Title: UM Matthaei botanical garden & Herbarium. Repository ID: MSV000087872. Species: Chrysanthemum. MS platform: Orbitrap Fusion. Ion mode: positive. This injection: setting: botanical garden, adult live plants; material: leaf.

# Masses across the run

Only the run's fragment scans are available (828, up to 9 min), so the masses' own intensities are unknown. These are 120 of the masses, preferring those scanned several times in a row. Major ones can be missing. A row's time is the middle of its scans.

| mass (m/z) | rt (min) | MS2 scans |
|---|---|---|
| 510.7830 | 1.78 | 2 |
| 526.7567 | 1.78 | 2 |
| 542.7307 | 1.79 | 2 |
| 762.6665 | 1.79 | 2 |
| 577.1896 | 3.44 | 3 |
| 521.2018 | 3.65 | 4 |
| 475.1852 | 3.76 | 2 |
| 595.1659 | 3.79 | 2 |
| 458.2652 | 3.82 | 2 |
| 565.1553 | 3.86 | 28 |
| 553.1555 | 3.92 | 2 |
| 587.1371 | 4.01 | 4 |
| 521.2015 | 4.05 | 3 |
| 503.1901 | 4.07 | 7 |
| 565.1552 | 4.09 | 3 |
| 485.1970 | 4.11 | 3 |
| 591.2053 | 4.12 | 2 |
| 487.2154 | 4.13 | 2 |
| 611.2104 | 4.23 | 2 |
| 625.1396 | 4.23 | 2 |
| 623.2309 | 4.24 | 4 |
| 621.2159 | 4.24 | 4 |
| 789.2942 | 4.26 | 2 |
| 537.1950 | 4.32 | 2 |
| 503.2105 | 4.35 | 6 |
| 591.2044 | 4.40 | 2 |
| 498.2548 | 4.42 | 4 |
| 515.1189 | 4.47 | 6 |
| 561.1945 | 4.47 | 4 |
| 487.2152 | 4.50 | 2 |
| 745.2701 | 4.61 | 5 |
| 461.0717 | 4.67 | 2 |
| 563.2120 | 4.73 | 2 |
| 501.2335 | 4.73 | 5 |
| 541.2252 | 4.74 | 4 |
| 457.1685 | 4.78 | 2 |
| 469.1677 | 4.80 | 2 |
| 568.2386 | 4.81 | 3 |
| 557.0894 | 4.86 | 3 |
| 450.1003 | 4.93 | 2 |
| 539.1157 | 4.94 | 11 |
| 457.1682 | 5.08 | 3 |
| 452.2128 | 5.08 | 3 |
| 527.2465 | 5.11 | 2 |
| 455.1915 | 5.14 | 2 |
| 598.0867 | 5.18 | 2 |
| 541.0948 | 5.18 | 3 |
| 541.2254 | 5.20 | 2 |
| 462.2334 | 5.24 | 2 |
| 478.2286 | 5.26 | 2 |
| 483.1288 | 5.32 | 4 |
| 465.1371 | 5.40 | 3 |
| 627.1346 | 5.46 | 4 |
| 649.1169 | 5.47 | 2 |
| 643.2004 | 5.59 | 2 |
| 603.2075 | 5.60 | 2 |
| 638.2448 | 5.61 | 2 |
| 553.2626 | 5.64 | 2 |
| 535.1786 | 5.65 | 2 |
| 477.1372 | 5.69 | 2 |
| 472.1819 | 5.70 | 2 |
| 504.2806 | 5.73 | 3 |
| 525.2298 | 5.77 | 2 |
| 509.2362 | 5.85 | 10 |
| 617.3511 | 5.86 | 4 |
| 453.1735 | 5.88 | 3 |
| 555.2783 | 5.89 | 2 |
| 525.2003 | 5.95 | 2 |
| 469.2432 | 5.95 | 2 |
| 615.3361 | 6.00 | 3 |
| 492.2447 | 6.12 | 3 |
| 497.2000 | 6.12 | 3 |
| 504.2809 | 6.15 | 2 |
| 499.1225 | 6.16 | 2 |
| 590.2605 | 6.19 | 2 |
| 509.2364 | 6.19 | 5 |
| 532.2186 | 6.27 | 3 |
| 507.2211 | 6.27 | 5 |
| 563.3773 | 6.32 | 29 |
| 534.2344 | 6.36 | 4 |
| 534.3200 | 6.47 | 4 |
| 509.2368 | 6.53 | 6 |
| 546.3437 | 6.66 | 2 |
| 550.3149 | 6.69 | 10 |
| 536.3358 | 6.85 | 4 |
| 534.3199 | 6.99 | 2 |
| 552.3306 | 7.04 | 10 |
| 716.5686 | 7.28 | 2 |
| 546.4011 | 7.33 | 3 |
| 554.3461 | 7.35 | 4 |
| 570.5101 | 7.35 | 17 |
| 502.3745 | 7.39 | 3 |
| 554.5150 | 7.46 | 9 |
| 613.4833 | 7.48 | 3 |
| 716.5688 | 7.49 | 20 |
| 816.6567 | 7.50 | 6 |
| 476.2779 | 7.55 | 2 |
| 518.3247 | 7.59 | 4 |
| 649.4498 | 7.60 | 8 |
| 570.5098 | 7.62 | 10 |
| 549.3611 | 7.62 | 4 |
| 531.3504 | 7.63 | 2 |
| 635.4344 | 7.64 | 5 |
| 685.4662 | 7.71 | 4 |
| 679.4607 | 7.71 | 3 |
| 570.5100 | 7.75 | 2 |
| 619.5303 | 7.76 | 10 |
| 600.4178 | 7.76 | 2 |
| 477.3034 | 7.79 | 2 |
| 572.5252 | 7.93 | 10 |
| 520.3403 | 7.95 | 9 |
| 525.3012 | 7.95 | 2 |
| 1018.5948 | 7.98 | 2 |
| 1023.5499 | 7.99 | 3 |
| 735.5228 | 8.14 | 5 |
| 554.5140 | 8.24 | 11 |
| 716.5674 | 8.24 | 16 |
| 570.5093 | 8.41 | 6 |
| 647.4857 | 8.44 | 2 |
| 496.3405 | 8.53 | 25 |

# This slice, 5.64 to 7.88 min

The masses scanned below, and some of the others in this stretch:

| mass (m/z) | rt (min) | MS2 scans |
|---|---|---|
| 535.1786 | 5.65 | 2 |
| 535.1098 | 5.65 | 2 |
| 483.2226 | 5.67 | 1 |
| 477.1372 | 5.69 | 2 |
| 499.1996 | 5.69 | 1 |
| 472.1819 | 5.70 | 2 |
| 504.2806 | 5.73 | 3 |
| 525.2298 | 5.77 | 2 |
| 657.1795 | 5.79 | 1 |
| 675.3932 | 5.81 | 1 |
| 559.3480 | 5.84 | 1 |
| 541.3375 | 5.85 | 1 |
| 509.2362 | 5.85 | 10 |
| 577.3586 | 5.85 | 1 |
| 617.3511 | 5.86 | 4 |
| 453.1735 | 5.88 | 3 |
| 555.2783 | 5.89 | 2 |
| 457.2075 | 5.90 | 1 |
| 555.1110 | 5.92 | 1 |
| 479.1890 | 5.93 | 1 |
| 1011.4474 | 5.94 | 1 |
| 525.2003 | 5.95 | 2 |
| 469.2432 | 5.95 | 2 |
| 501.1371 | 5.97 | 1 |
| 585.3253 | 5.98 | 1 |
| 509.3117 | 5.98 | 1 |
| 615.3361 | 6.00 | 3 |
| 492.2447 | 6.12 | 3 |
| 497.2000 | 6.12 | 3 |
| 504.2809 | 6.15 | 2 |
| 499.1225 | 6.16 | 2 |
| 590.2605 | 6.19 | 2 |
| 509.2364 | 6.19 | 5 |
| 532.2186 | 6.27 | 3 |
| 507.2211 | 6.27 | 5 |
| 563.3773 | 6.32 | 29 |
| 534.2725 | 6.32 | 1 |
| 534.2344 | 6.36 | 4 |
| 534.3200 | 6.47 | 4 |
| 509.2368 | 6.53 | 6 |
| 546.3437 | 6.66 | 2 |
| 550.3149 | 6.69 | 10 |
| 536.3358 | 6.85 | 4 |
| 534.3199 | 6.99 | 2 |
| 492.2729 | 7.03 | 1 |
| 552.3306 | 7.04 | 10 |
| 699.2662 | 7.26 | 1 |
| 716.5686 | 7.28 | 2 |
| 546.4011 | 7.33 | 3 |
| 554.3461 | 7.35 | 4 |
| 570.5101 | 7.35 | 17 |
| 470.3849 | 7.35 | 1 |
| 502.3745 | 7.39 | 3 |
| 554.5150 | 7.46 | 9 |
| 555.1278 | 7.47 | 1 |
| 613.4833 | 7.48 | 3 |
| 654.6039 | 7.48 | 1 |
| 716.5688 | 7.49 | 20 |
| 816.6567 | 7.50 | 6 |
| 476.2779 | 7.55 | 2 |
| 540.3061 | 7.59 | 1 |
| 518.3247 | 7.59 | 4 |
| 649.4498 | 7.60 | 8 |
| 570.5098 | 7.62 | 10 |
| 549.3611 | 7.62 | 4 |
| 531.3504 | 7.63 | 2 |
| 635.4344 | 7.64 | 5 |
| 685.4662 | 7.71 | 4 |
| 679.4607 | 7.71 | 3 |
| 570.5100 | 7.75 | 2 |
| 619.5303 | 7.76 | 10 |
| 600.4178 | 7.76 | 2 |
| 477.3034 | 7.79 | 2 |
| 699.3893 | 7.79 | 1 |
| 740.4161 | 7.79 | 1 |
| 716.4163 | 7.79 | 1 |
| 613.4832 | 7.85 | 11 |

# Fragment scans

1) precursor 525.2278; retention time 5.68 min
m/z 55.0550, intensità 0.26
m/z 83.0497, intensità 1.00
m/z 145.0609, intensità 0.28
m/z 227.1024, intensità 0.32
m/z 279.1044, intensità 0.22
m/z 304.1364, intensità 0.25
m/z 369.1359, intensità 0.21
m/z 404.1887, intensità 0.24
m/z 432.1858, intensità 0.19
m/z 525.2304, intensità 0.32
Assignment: Best ion formula, uncertain: C24H38NaO11+. A better scan would help confirm this.

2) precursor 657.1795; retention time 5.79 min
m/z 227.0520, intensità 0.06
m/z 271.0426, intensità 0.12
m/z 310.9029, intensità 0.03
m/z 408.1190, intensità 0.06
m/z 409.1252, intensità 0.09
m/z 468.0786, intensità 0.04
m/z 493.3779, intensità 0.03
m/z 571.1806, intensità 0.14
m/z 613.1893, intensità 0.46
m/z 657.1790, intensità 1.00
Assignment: Likely formula C30H34O15 ([M+Na]+, ion C30H34NaO15+).
Assigned peaks: m/z 657.1790 precursor; m/z 613.1893 C29H34NaO13+ (CO2 lost); m/z 571.1806 C27H32NaO12+ (C3H2O3 lost); m/z 408.1190 C21H21NaO7+•; m/z 271.0426 C9H12NaO8+

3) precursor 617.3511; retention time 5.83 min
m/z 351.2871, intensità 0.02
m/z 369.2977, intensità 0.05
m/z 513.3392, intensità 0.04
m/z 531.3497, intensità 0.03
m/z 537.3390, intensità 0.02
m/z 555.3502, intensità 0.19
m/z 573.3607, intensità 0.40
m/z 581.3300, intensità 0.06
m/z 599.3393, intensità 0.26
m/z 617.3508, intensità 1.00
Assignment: Likely formula C29H54O12 ([M+Na]+, ion C29H54NaO12+). A better scan would help confirm this.
Assigned peaks: m/z 617.3508 precursor; m/z 573.3607 C28H54NaO10+ (CO2 lost); m/z 555.3502 C28H52NaO9+ (CH2O3 lost); m/z 513.3392 C26H50NaO8+; m/z 369.2977 C20H42NaO4+; m/z 351.2871 C20H40NaO3+

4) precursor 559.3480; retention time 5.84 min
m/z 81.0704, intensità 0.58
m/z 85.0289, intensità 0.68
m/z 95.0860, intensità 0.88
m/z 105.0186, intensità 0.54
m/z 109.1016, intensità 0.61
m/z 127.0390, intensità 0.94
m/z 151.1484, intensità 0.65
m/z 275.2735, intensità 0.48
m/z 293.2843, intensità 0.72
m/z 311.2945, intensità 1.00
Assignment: Best ion formula, uncertain: C29H51O10+.
Assigned peaks: m/z 311.2945 C20H39O2+; m/z 293.2843 C20H37O+; m/z 275.2735 C20H35+; m/z 151.1484 C11H19+; m/z 127.0390 C6H7O3+; m/z 109.1016 C8H13+; m/z 105.0186 C3H5O4+; m/z 95.0860 C7H11+; m/z 85.0289 C4H5O2+; m/z 81.0704 C6H9+

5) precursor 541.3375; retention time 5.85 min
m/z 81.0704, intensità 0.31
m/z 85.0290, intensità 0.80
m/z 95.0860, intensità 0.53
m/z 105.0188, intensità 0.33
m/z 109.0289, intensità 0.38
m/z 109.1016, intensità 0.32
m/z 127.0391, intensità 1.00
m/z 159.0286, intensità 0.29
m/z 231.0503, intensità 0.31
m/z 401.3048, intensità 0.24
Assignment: Ion formula C29H49O9+; adduct and structure open.
Assigned peaks: m/z 401.3048 C26H41O3+; m/z 231.0503 C9H11O7+; m/z 159.0286 C6H7O5+; m/z 127.0391 C6H7O3+; m/z 109.1016 C8H13+; m/z 109.0289 C6H5O2+; m/z 105.0188 C3H5O4+; m/z 95.0860 C7H11+; m/z 85.0290 C4H5O2+; m/z 81.0704 C6H9+

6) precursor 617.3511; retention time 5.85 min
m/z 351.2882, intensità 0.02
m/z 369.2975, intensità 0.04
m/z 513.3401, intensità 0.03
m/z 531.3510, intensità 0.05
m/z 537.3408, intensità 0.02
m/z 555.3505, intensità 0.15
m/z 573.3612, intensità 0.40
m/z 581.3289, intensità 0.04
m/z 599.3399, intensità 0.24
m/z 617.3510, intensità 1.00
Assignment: Likely formula C29H54O12 ([M+Na]+, ion C29H54NaO12+).
Assigned peaks: m/z 617.3510 precursor; m/z 599.3399 C29H52NaO11+ (H2O lost); m/z 573.3612 C28H54NaO10+ (CO2 lost); m/z 555.3505 C28H52NaO9+ (CH2O3 lost); m/z 537.3408 C28H50NaO8+ (CH4O4 lost); m/z 531.3510 C26H52NaO9+ (C3H2O3 lost); m/z 513.3401 C26H50NaO8+; m/z 369.2975 C20H42NaO4+; m/z 351.2882 C20H40NaO3+

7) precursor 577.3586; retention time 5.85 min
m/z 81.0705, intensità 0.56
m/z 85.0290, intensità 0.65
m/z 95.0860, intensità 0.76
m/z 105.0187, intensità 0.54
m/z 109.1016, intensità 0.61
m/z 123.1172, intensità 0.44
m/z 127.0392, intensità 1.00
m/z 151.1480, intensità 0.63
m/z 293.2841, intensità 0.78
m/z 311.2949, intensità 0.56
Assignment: Best ion formula, uncertain: C29H53O11+. Another ion of the same compound would help confirm this.
Assigned peaks: m/z 311.2949 C20H39O2+; m/z 293.2841 C20H37O+; m/z 151.1480 C11H19+; m/z 127.0392 C6H7O3+; m/z 123.1172 C9H15+; m/z 109.1016 C8H13+; m/z 105.0187 C3H5O4+; m/z 95.0860 C7H11+; m/z 85.0290 C4H5O2+; m/z 81.0705 C6H9+

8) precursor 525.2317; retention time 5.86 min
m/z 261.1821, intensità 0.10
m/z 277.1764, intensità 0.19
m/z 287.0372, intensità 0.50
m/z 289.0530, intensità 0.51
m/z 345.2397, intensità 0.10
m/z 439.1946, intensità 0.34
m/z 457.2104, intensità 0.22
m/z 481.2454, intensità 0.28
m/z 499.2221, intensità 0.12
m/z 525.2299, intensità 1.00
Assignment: Best ion formula, uncertain: C24H38NaO11+. A better scan would help confirm this.
Assigned peaks: m/z 525.2299 precursor; m/z 457.2104 C22H33O10+ (C2H5NaO lost); m/z 439.1946 C20H32NaO9+ (C4H6O2 lost); m/z 345.2397 C20H34NaO3+; m/z 289.0530 C9H14NaO9+; m/z 287.0372 C9H12NaO9+

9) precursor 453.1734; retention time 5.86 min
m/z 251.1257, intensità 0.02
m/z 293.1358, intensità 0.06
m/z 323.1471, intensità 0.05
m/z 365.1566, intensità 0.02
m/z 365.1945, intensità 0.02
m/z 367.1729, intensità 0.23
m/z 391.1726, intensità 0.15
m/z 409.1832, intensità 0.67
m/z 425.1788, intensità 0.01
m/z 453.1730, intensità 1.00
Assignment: Best ion formula, uncertain: C20H30NaO10+. A better scan would help confirm this.
Chance of each structure for C20H30O10 [M+Na]+: C=CC1C(OC2OC(CO)C(O)C(O)C2O)OC=C2C(=O)OC(OCCCC)CC21 12%; C=CC1C(OC2OC(CO)C(O)C(O)C2O)OC=C(C(=O)OCCCC)C1CC=O 5%; not listed 83%
Assigned peaks: m/z 453.1730 precursor; m/z 409.1832 C19H30NaO8+ (CO2 lost); m/z 391.1726 C19H28NaO7+ (CH2O3 lost); m/z 367.1729 C17H28NaO7+ (C3H2O3 lost); m/z 323.1471 C15H24NaO6+; m/z 293.1358 C14H22NaO5+

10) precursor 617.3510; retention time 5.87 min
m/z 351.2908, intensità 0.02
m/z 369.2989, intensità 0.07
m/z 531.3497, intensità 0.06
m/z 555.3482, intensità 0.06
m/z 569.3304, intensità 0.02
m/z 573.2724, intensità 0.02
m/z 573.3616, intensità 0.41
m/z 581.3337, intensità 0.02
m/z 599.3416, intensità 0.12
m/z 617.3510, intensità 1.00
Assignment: Likely formula C29H54O12 ([M+Na]+, ion C29H54NaO12+).
Assigned peaks: m/z 617.3510 precursor; m/z 599.3416 C29H52NaO11+ (H2O lost); m/z 573.3616 C28H54NaO10+ (CO2 lost); m/z 569.3304 C28H50NaO10+ (CH4O2 lost); m/z 369.2989 C20H42NaO4+; m/z 351.2908 C22H39O3+

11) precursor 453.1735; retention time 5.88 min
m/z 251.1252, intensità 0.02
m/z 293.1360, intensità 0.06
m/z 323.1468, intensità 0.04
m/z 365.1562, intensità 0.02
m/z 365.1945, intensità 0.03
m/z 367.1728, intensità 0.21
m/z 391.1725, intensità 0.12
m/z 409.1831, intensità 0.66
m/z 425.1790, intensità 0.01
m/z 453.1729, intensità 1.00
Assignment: Best ion formula, uncertain: C20H30NaO10+. A better scan would help confirm this.
Chance of each structure for C20H30O10 [M+Na]+: C=CC1C(OC2OC(CO)C(O)C(O)C2O)OC=C2C(=O)OC(OCCCC)CC21 14%; C=CC1C(OC2OC(CO)C(O)C(O)C2O)OC=C(C(=O)OCCCC)C1CC=O 6%; not listed 80%
Assigned peaks: m/z 453.1729 precursor; m/z 409.1831 C19H30NaO8+ (CO2 lost); m/z 391.1725 C19H28NaO7+ (CH2O3 lost); m/z 367.1728 C17H28NaO7+ (C3H2O3 lost); m/z 323.1468 C15H24NaO6+; m/z 293.1360 C14H22NaO5+

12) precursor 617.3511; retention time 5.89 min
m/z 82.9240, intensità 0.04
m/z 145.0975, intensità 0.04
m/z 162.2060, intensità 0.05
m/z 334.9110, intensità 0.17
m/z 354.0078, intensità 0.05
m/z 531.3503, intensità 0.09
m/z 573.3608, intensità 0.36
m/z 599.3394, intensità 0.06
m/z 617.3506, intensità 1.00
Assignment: Likely formula C29H54O12 ([M+Na]+, ion C29H54NaO12+). A better scan would help confirm this.
Assigned peaks: m/z 617.3506 precursor; m/z 573.3608 C28H54NaO10+ (CO2 lost); m/z 531.3503 C26H52NaO9+ (C3H2O3 lost)

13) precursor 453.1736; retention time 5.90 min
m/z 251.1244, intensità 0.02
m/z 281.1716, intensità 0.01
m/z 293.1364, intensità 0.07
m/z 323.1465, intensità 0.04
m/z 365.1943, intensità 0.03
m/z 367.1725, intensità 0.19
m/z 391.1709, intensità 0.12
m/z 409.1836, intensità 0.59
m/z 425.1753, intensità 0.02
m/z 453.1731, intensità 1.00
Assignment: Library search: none. Ranked ion formulas (unconfirmed): C17H29N2O12+ 0.12.

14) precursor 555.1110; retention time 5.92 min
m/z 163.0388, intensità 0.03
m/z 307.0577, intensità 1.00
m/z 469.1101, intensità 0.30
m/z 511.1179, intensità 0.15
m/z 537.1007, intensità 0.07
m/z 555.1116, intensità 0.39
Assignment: Likely Biochanin A 7-(6-malonylglucoside), COc1ccc(-c2coc3cc(OC4OC(COC(=O)CC(=O)O)C(O)C(O)C4O)cc(O)c3c2=O)cc1 or a close isomer (C25H24O13, [M+Na]+).
Chance of each structure for C25H24O13 [M+Na]+: Biochanin A 7-(6-malonylglucoside), COc1ccc(-c2coc3cc(OC4OC(COC(=O)CC(=O)O)C(O)C(O)C4O)cc(O)c3c2=O)cc1 9%; COc1ccc(-c2cc(=O)c3c(O)cc(OC4OC(COC(=O)CC(=O)O)C(O)C(O)C4O)cc3o2)cc1 7%; not listed 84%
Assigned peaks: m/z 555.1116 precursor; m/z 537.1007 C25H22NaO12+ (H2O lost); m/z 469.1101 C22H22NaO10+ (C3H2O3 lost); m/z 307.0577 C16H12NaO5+

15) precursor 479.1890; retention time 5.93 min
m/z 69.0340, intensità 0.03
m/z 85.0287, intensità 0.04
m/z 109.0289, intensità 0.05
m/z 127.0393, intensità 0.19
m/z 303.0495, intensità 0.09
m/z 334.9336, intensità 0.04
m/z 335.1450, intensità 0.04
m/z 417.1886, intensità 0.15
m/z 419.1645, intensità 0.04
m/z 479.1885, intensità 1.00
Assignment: Best ion formula, uncertain: C22H32NaO10+.
Assigned peaks: m/z 479.1885 precursor; m/z 417.1886 C21H30NaO7+ (CH2O3 lost); m/z 303.0495 C13H12NaO7+; m/z 127.0393 C6H7O3+; m/z 109.0289 C6H5O2+; m/z 85.0287 C4H5O2+; m/z 69.0340 C4H5O+

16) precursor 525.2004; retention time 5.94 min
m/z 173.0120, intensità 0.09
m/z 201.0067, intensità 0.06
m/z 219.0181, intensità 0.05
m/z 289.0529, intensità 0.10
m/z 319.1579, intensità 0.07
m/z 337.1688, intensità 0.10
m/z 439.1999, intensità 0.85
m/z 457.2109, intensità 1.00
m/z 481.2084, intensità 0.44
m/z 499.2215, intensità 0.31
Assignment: Best ion formula, uncertain: C29H30N2NaO6+. Another ion of the same compound would help confirm this.
Assigned peaks: m/z 439.1999 C26H28N2NaO3+ (C3H2O3 lost); m/z 337.1688 C22H22N2Na+

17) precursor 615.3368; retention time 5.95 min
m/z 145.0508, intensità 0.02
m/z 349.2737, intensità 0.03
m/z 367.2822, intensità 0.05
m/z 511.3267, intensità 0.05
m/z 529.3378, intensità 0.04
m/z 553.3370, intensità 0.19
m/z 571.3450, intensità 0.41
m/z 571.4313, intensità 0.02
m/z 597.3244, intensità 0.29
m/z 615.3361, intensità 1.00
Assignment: Likely formula C29H52O12 ([M+Na]+, ion C29H52NaO12+).
Assigned peaks: m/z 615.3361 precursor; m/z 597.3244 C29H50NaO11+ (H2O lost); m/z 571.3450 C28H52NaO10+ (CO2 lost); m/z 553.3370 C28H50NaO9+ (CH2O3 lost); m/z 529.3378 C26H50NaO9+ (C3H2O3 lost); m/z 367.2822 C20H40NaO4+

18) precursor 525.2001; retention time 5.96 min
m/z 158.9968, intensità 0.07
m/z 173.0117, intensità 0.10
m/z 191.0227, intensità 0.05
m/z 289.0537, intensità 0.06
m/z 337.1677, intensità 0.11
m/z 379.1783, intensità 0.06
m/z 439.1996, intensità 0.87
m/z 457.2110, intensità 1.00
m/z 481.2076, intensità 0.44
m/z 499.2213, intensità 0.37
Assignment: Best ion formula, uncertain: C29H30N2NaO6+. Another ion of the same compound would help confirm this.
Assigned peaks: m/z 439.1996 C26H28N2NaO3+ (C3H2O3 lost); m/z 379.1783 C24H24N2NaO+

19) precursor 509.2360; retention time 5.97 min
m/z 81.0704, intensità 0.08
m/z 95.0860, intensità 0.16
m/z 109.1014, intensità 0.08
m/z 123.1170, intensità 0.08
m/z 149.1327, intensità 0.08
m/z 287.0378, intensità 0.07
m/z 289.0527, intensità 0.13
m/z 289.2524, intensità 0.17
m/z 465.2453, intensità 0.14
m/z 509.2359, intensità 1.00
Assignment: Best ion formula, uncertain: C24H38NaO10+.
Assigned peaks: m/z 509.2359 precursor; m/z 289.0527 C9H14NaO9+; m/z 287.0378 C9H12NaO9+; m/z 149.1327 C11H17+; m/z 123.1170 C9H15+; m/z 109.1014 C8H13+; m/z 95.0860 C7H11+; m/z 81.0704 C6H9+

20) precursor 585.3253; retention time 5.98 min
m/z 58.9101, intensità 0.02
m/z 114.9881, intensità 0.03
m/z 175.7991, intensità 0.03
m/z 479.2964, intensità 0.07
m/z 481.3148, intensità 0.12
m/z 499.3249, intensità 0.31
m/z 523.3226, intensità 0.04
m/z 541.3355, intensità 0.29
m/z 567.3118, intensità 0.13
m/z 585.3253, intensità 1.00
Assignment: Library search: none. Ranked ion formulas (unconfirmed): C25H49N2O13+ 0.09. Losses from the precursor: C3H2O3 to 499.3249.

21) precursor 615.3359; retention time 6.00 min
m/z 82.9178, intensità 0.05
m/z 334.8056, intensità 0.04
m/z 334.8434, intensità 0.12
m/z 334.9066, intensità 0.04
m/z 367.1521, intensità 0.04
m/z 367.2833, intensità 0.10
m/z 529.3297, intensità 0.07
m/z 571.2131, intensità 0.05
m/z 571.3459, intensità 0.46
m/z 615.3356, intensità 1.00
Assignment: Likely formula C29H52O12 ([M+Na]+, ion C29H52NaO12+). A better scan would help confirm this.
Assigned peaks: m/z 615.3356 precursor; m/z 571.3459 C28H52NaO10+ (CO2 lost); m/z 367.2833 C20H40NaO4+

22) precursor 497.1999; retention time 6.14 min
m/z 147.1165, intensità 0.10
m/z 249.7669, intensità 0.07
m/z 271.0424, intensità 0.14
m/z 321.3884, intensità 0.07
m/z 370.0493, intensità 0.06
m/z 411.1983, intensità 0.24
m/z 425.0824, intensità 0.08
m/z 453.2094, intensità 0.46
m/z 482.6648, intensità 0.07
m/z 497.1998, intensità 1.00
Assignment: Likely formula C22H34O11 ([M+Na]+, ion C22H34NaO11+). A better scan would help confirm this.
Assigned peaks: m/z 497.1998 precursor; m/z 453.2094 C21H34NaO9+ (CO2 lost); m/z 271.0424 C9H12NaO8+; m/z 147.1165 C11H15+

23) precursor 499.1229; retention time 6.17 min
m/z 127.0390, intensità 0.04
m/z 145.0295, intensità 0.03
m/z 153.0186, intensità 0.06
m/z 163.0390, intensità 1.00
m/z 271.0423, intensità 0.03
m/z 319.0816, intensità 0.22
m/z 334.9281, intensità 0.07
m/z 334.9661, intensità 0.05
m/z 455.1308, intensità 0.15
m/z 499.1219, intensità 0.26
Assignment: Best ion formula, uncertain: C23H24NaO11+.
Assigned peaks: m/z 499.1219 precursor; m/z 455.1308 C22H24NaO9+ (CO2 lost); m/z 163.0390 C9H7O3+; m/z 153.0186 C7H5O4+

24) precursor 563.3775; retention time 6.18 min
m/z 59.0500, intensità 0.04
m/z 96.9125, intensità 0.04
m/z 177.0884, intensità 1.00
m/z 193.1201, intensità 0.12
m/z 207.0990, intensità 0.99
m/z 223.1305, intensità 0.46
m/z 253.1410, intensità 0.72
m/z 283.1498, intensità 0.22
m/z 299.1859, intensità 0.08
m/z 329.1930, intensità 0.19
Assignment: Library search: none. Ranked ion formulas (unconfirmed): C27H56NaO10+ 0.27.

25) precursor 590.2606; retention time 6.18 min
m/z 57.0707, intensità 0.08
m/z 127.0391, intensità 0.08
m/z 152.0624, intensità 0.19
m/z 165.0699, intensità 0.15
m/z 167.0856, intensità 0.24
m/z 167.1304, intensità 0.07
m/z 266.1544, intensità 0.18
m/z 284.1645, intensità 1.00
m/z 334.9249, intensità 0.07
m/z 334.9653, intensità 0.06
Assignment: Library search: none. Ranked ion formulas (unconfirmed): C30H40NO11+ 0.42. Losses from the precursor: C12H20O10 to 266.1544. Fragments with one fitting formula: 57.0707 C4H9+.

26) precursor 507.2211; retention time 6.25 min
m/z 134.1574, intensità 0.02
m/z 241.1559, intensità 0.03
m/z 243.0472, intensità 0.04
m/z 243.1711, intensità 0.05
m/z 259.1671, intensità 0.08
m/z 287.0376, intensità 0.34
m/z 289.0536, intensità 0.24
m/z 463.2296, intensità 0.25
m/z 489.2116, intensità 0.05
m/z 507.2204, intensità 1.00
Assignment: Likely formula C24H36O10 ([M+Na]+, ion C24H36NaO10+).
Assigned peaks: m/z 507.2204 precursor; m/z 489.2116 C24H34NaO9+ (H2O lost); m/z 289.0536 C9H14NaO9+; m/z 287.0376 C9H12NaO9+; m/z 259.1671 C15H24NaO2+

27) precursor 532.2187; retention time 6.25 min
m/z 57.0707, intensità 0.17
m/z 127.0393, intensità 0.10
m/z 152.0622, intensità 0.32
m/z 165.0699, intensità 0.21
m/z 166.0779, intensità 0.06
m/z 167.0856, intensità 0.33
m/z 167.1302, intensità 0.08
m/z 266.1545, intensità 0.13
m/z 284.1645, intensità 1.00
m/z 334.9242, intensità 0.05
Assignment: Best ion formula, uncertain: C27H34NO10+.
Assigned peaks: m/z 284.1645 C18H22NO2+; m/z 266.1545 C18H20NO+; m/z 167.0856 C13H11+; m/z 165.0699 C13H9+; m/z 152.0622 C12H8+•; m/z 127.0393 C6H7O3+; m/z 57.0707 C4H9+

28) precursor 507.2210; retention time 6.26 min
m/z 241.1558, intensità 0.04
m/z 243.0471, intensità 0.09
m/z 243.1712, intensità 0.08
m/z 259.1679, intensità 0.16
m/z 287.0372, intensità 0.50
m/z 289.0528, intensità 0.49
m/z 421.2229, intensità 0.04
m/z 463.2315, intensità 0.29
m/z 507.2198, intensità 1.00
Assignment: Likely formula C24H36O10 ([M+Na]+, ion C24H36NaO10+).
Assigned peaks: m/z 507.2198 precursor; m/z 463.2315 C23H36NaO8+ (CO2 lost); m/z 289.0528 C9H14NaO9+; m/z 287.0372 C9H12NaO9+; m/z 259.1679 C15H24NaO2+

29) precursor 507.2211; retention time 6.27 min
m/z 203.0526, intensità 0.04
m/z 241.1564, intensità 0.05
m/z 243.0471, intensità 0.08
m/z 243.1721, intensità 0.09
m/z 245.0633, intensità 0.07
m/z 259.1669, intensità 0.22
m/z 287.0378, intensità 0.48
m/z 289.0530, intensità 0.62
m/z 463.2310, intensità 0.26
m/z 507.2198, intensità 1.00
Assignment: Likely formula C24H36O10 ([M+Na]+, ion C24H36NaO10+).
Assigned peaks: m/z 507.2198 precursor; m/z 463.2310 C23H36NaO8+ (CO2 lost); m/z 289.0530 C9H14NaO9+; m/z 287.0378 C9H12NaO9+; m/z 259.1669 C15H24NaO2+; m/z 245.0633 C8H14NaO7+; m/z 243.1721 C15H24NaO+; m/z 241.1564 C15H22NaO+; m/z 203.0526 C6H12NaO6+

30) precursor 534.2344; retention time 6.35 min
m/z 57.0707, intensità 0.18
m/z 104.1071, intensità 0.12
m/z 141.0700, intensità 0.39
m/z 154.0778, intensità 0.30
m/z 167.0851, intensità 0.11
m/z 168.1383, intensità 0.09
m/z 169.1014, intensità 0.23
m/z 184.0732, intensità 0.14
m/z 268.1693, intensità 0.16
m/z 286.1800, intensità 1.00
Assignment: Best ion formula, uncertain: C27H36NO10+.
Assigned peaks: m/z 286.1800 C18H24NO2+; m/z 268.1693 C15H24O4+•; m/z 169.1014 C13H13+; m/z 168.1383 C10H18NO+; m/z 154.0778 C12H10+•; m/z 141.0700 C11H9+; m/z 104.1071 C5H14NO+; m/z 57.0707 C4H9+

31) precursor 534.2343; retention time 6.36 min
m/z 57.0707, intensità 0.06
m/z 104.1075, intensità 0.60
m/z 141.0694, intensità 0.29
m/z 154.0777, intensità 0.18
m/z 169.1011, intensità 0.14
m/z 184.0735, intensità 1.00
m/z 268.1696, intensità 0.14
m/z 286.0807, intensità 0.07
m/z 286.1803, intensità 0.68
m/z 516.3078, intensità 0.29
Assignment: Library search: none. No confident formula. Fragments with one fitting formula: 169.1011 C13H13+, 104.1075 C5H14NO+, 57.0707 C4H9+.

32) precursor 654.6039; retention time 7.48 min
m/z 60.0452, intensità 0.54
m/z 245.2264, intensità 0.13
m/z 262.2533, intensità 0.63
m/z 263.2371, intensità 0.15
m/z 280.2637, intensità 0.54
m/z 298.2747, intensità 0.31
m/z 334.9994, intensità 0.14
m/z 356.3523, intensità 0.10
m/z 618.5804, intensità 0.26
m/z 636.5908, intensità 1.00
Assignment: Ion formula C40H80NO5+; adduct and structure open.
Assigned peaks: m/z 356.3523 C22H46NO2+; m/z 298.2747 C18H36NO2+; m/z 280.2637 C18H34NO+; m/z 263.2371 C18H31O+; m/z 262.2533 C18H32N+; m/z 245.2264 C18H29+; m/z 60.0452 C2H6NO+

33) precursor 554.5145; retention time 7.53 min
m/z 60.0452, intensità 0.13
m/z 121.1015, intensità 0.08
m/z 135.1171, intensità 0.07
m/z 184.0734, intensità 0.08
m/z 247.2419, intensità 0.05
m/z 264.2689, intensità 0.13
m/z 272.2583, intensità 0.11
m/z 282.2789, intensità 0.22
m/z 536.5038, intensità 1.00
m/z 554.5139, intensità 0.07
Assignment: Ion formula C34H68NO4+; adduct and structure open.
Assigned peaks: m/z 554.5139 precursor; m/z 536.5038 C34H66NO3+ (H2O lost); m/z 282.2789 C18H36NO+; m/z 272.2583 C16H34NO2+; m/z 264.2689 C18H34N+; m/z 247.2419 C18H31+; m/z 135.1171 C10H15+; m/z 121.1015 C9H13+; m/z 60.0452 C2H6NO+

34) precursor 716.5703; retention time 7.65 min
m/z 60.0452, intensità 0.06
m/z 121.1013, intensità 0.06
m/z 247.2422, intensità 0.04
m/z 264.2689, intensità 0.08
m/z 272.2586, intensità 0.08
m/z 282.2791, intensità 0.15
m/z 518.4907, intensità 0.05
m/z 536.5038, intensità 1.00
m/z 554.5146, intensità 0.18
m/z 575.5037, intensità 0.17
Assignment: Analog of HexCer 34:0;O4; mass difference -18.0106, -H2O. That gives C40H78NO9+. Treat the relationship as a lead only.
Assigned peaks: m/z 536.5038 C34H66NO3+; m/z 282.2791 C18H36NO+; m/z 272.2586 C16H34NO2+; m/z 264.2689 C18H34N+; m/z 247.2422 C18H31+

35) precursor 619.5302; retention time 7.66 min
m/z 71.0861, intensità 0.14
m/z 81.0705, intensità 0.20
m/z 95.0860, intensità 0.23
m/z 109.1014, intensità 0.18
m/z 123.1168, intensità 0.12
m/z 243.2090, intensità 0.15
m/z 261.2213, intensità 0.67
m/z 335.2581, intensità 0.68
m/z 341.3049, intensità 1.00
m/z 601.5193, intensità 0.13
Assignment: Likely formula C39H70O5 ([M+H]+, ion C39H71O5+). Class: Glycerolipids.
Assigned peaks: m/z 601.5193 C39H69O4+ (H2O lost); m/z 341.3049 C21H41O3+; m/z 335.2581 C21H35O3+; m/z 261.2213 C18H29O+; m/z 123.1168 C9H15+; m/z 109.1014 C8H13+; m/z 95.0860 C7H11+; m/z 81.0705 C6H9+; m/z 71.0861 C5H11+

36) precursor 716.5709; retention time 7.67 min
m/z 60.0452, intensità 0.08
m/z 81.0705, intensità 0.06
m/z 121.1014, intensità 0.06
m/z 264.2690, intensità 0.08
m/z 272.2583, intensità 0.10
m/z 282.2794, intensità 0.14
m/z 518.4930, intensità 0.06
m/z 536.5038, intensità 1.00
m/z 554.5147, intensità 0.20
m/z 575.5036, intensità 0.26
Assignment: Ion formula C40H78NO9+; adduct and structure open.
Assigned peaks: m/z 575.5036 C37H67O4+; m/z 554.5147 C34H68NO4+; m/z 536.5038 C34H66NO3+; m/z 518.4930 C34H64NO2+; m/z 282.2794 C18H36NO+; m/z 272.2583 C16H34NO2+; m/z 264.2690 C18H34N+; m/z 121.1014 C9H13+; m/z 81.0705 C6H9+; m/z 60.0452 C2H6NO+

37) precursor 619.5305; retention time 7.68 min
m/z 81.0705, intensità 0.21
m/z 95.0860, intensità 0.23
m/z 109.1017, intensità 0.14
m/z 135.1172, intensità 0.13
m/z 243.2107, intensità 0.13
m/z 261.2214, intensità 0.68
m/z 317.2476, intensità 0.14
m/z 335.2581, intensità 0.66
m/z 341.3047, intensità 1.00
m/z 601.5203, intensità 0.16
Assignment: Likely formula C39H70O5 ([M+H]+, ion C39H71O5+).
Assigned peaks: m/z 601.5203 C39H69O4+ (H2O lost); m/z 341.3047 C21H41O3+; m/z 335.2581 C21H35O3+; m/z 317.2476 C21H33O2+; m/z 261.2214 C18H29O+; m/z 243.2107 C18H27+; m/z 135.1172 C10H15+; m/z 109.1017 C8H13+; m/z 95.0860 C7H11+; m/z 81.0705 C6H9+

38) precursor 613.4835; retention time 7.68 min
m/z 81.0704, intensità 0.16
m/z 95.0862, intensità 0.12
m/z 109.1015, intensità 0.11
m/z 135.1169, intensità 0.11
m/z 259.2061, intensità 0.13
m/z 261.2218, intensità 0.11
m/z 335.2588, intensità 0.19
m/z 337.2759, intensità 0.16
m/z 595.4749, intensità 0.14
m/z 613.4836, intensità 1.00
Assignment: Likely formula C39H64O5 ([M+H]+, ion C39H65O5+).
Assigned peaks: m/z 613.4836 precursor; m/z 595.4749 C39H63O4+ (H2O lost); m/z 337.2759 C21H37O3+; m/z 335.2588 C21H35O3+; m/z 261.2218 C18H29O+; m/z 259.2061 C18H27O+; m/z 135.1169 C10H15+; m/z 109.1015 C8H13+; m/z 95.0862 C7H11+; m/z 81.0704 C6H9+

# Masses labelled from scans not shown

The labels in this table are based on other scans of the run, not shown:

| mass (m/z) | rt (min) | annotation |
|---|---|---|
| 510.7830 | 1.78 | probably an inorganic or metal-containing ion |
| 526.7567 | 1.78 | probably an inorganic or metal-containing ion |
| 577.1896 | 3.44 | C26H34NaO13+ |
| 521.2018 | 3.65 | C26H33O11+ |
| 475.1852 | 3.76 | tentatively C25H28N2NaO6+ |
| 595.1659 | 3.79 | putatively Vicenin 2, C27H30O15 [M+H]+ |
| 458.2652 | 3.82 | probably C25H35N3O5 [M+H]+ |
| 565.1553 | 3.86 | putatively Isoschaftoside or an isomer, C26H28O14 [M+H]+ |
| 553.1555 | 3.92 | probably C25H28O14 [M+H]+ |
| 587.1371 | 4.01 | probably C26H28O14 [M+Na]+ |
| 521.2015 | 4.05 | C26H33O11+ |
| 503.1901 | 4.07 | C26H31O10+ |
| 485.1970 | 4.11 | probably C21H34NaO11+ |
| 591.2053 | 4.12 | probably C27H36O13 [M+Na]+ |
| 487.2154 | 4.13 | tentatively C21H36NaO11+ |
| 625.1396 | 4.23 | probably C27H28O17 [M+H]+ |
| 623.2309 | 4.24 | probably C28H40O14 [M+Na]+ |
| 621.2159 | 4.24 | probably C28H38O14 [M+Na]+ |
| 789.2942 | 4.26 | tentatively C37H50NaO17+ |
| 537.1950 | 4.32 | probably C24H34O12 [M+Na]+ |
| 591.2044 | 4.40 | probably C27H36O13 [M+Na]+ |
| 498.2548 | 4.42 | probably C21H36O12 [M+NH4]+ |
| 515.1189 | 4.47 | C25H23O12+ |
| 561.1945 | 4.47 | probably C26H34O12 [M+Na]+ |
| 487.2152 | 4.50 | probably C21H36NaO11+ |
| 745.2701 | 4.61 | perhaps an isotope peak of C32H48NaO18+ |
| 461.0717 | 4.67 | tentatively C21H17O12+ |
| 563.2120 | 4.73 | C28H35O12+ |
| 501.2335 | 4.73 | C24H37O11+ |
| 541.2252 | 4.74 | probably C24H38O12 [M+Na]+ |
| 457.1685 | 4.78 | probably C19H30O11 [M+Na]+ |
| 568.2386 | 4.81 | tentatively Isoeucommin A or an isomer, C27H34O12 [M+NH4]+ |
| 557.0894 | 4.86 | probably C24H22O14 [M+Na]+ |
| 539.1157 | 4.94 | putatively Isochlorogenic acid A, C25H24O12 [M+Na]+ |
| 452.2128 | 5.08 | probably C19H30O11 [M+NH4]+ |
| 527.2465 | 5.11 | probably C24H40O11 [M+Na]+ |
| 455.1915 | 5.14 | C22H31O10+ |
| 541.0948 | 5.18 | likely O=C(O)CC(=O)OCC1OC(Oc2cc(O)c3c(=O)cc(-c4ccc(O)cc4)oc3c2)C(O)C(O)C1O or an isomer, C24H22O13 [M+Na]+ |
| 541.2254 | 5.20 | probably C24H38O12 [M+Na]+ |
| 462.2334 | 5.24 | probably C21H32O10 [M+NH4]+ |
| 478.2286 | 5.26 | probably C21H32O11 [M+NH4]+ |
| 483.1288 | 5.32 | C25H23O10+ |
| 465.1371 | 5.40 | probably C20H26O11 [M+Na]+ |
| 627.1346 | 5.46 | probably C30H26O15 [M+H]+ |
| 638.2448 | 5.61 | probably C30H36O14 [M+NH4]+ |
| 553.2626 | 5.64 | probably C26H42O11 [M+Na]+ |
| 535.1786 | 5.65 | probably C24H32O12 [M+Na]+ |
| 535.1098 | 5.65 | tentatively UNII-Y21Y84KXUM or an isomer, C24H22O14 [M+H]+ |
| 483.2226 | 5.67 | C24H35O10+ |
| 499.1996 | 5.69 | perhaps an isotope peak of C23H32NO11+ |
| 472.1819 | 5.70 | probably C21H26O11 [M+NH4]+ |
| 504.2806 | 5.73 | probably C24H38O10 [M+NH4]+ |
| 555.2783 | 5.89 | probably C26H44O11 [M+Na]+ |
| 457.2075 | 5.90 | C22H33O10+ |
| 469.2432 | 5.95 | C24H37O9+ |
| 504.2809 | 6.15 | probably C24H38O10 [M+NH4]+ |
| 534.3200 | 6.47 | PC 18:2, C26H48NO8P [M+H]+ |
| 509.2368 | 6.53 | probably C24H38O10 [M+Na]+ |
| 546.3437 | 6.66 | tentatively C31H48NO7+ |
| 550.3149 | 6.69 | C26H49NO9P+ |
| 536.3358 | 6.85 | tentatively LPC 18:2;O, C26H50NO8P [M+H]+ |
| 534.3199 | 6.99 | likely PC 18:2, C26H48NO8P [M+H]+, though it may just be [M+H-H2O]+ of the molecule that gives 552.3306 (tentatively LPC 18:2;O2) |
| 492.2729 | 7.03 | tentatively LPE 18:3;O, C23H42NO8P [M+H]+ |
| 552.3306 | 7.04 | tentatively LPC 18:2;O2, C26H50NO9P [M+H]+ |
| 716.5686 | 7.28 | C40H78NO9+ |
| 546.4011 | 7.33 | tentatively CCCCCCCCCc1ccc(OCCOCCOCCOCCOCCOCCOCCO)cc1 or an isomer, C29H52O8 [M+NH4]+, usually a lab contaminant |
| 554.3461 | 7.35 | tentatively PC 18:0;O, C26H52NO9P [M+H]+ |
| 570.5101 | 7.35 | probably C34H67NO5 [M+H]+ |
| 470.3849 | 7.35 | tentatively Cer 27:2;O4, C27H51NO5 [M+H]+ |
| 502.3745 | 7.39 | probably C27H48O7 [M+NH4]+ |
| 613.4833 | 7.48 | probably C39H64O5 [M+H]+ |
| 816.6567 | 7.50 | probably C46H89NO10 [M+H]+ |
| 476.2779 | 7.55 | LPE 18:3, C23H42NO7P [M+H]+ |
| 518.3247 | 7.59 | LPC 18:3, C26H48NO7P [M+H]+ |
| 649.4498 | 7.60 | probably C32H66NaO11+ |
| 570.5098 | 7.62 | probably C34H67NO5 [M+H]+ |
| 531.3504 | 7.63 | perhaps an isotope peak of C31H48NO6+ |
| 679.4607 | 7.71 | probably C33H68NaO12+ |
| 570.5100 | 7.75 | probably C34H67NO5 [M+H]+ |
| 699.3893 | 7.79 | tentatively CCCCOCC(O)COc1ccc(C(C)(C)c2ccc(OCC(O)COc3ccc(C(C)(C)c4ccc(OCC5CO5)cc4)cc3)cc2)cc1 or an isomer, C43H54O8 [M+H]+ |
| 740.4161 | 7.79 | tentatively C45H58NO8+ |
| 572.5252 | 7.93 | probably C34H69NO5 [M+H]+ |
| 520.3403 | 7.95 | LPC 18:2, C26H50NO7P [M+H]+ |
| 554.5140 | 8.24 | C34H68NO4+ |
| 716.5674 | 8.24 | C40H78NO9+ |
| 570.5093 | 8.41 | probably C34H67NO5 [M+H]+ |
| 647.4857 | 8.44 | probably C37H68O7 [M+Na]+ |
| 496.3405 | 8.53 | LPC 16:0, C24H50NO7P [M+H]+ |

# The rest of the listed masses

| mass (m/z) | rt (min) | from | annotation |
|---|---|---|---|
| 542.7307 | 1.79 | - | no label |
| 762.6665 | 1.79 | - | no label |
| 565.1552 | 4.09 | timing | probably [M+H]+ of the molecule that gives 587.1371 (C26H28O14) |
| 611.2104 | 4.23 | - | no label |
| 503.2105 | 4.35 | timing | probably [M+Na]+ of the molecule that gives 498.2548 (C21H36O12) |
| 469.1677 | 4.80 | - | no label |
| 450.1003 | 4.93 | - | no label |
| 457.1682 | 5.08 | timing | probably [M+Na]+ of the molecule that gives 452.2128 (C19H30O11) |
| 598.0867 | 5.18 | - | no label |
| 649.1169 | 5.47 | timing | probably [M+Na]+ of the molecule that gives 627.1346 (C30H26O15) |
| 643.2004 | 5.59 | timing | probably [M+Na]+ of the molecule that gives 638.2448 (C30H36O14) |
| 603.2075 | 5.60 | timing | probably [M+H-H2O]+ of the molecule that gives 638.2448 (C30H36O14) |
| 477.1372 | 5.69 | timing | probably [M+Na]+ of the molecule that gives 472.1819 (C21H26O11) |
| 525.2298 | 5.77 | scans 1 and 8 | tentatively C24H38NaO11+ |
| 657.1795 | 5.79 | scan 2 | probably C30H34O15 [M+Na]+ |
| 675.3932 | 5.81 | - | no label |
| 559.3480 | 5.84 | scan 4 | tentatively C29H51O10+ |
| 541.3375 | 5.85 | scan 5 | C29H49O9+ |
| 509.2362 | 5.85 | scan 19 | tentatively C24H38NaO10+ |
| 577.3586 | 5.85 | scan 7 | tentatively C29H53O11+ |
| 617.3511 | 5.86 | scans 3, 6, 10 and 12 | probably C29H54O12 [M+Na]+ |
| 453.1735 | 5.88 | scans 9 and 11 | tentatively C20H30NaO10+ |
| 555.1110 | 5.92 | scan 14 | likely Biochanin A 7-(6-malonylglucoside) or an isomer, C25H24O13 [M+Na]+ |
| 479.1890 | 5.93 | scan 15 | tentatively C22H32NaO10+ |
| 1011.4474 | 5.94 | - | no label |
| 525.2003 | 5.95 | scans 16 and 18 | tentatively C29H30N2NaO6+ |
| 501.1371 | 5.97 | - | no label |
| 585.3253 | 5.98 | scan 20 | no label |
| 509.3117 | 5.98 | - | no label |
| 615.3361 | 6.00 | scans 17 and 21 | probably C29H52O12 [M+Na]+ |
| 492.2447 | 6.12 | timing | probably [M+NH4]+ of the molecule that gives 497.2000 (C22H34O11) |
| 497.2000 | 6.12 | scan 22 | probably C22H34O11 [M+Na]+ |
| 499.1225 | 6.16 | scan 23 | tentatively C23H24NaO11+ |
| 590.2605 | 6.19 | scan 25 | no label |
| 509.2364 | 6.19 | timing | probably [M+Na]+ of the molecule that gives 504.2809 (C24H38O10) |
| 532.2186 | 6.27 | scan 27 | tentatively C27H34NO10+ |
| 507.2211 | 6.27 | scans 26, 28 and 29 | probably C24H36O10 [M+Na]+ |
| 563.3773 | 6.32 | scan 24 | no label |
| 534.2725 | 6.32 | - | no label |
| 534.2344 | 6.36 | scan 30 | tentatively C27H36NO10+ |
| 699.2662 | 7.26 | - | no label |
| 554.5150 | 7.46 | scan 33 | C34H68NO4+ |
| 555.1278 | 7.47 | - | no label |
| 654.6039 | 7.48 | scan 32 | C40H80NO5+ |
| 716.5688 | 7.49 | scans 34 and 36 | C40H78NO9+ |
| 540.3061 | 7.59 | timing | probably [M+Na]+ of the molecule that gives 518.3247 (LPC 18:3) |
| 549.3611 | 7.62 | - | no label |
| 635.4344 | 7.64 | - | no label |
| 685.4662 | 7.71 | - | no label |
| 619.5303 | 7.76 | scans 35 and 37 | probably C39H70O5 [M+H]+ |
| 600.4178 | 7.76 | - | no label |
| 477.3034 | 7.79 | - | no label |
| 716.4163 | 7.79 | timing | probably [M+NH4]+ of the molecule that gives 699.3893 (C43H54O8) |
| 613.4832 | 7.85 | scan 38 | probably C39H64O5 [M+H]+ |
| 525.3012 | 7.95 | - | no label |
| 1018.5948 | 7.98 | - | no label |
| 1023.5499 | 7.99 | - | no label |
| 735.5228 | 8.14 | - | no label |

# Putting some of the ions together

- At 4.01 min, 2 masses probably come from one molecule, C26H28O14: 587.1371 [M+Na]+ and 565.1552 [M+H]+.
- At 4.42 min, 2 masses probably come from one molecule, C21H36O12: 498.2548 [M+NH4]+ and 503.2105 [M+Na]+.
- At 5.08 min, 2 masses probably come from one molecule, C19H30O11: 452.2128 [M+NH4]+ and 457.1682 [M+Na]+.
- At 5.46 min, 2 masses probably come from one molecule, C30H26O15: 627.1346 [M+H]+ and 649.1169 [M+Na]+.
- At 5.61 min, 3 masses probably come from one molecule, C30H36O14: 638.2448 [M+NH4]+, 643.2004 [M+Na]+ and 603.2075 [M+H-H2O]+.
- At 5.70 min, 2 masses probably come from one molecule, C21H26O11: 472.1819 [M+NH4]+ and 477.1372 [M+Na]+.
- At 6.12 min, 2 masses probably come from one molecule, C22H34O11: 497.2000 [M+Na]+ and 492.2447 [M+NH4]+.
- At 6.15 min, 2 masses probably come from one molecule, C24H38O10: 504.2809 [M+NH4]+ and 509.2364 [M+Na]+.
- At 7.59 min, 2 masses probably come from one molecule, LPC 18:3 (C26H48NO7P): 518.3247 [M+H]+ and 540.3061 [M+Na]+.
- At 7.79 min, 2 masses probably come from one molecule, tentatively CCCCOCC(O)COc1ccc(C(C)(C)c2ccc(OCC(O)COc3ccc(C(C)(C)c4ccc(OCC5CO5)cc4)cc3)cc2)cc1 or an isomer (C43H54O8): 699.3893 [M+H]+ and 716.4163 [M+NH4]+.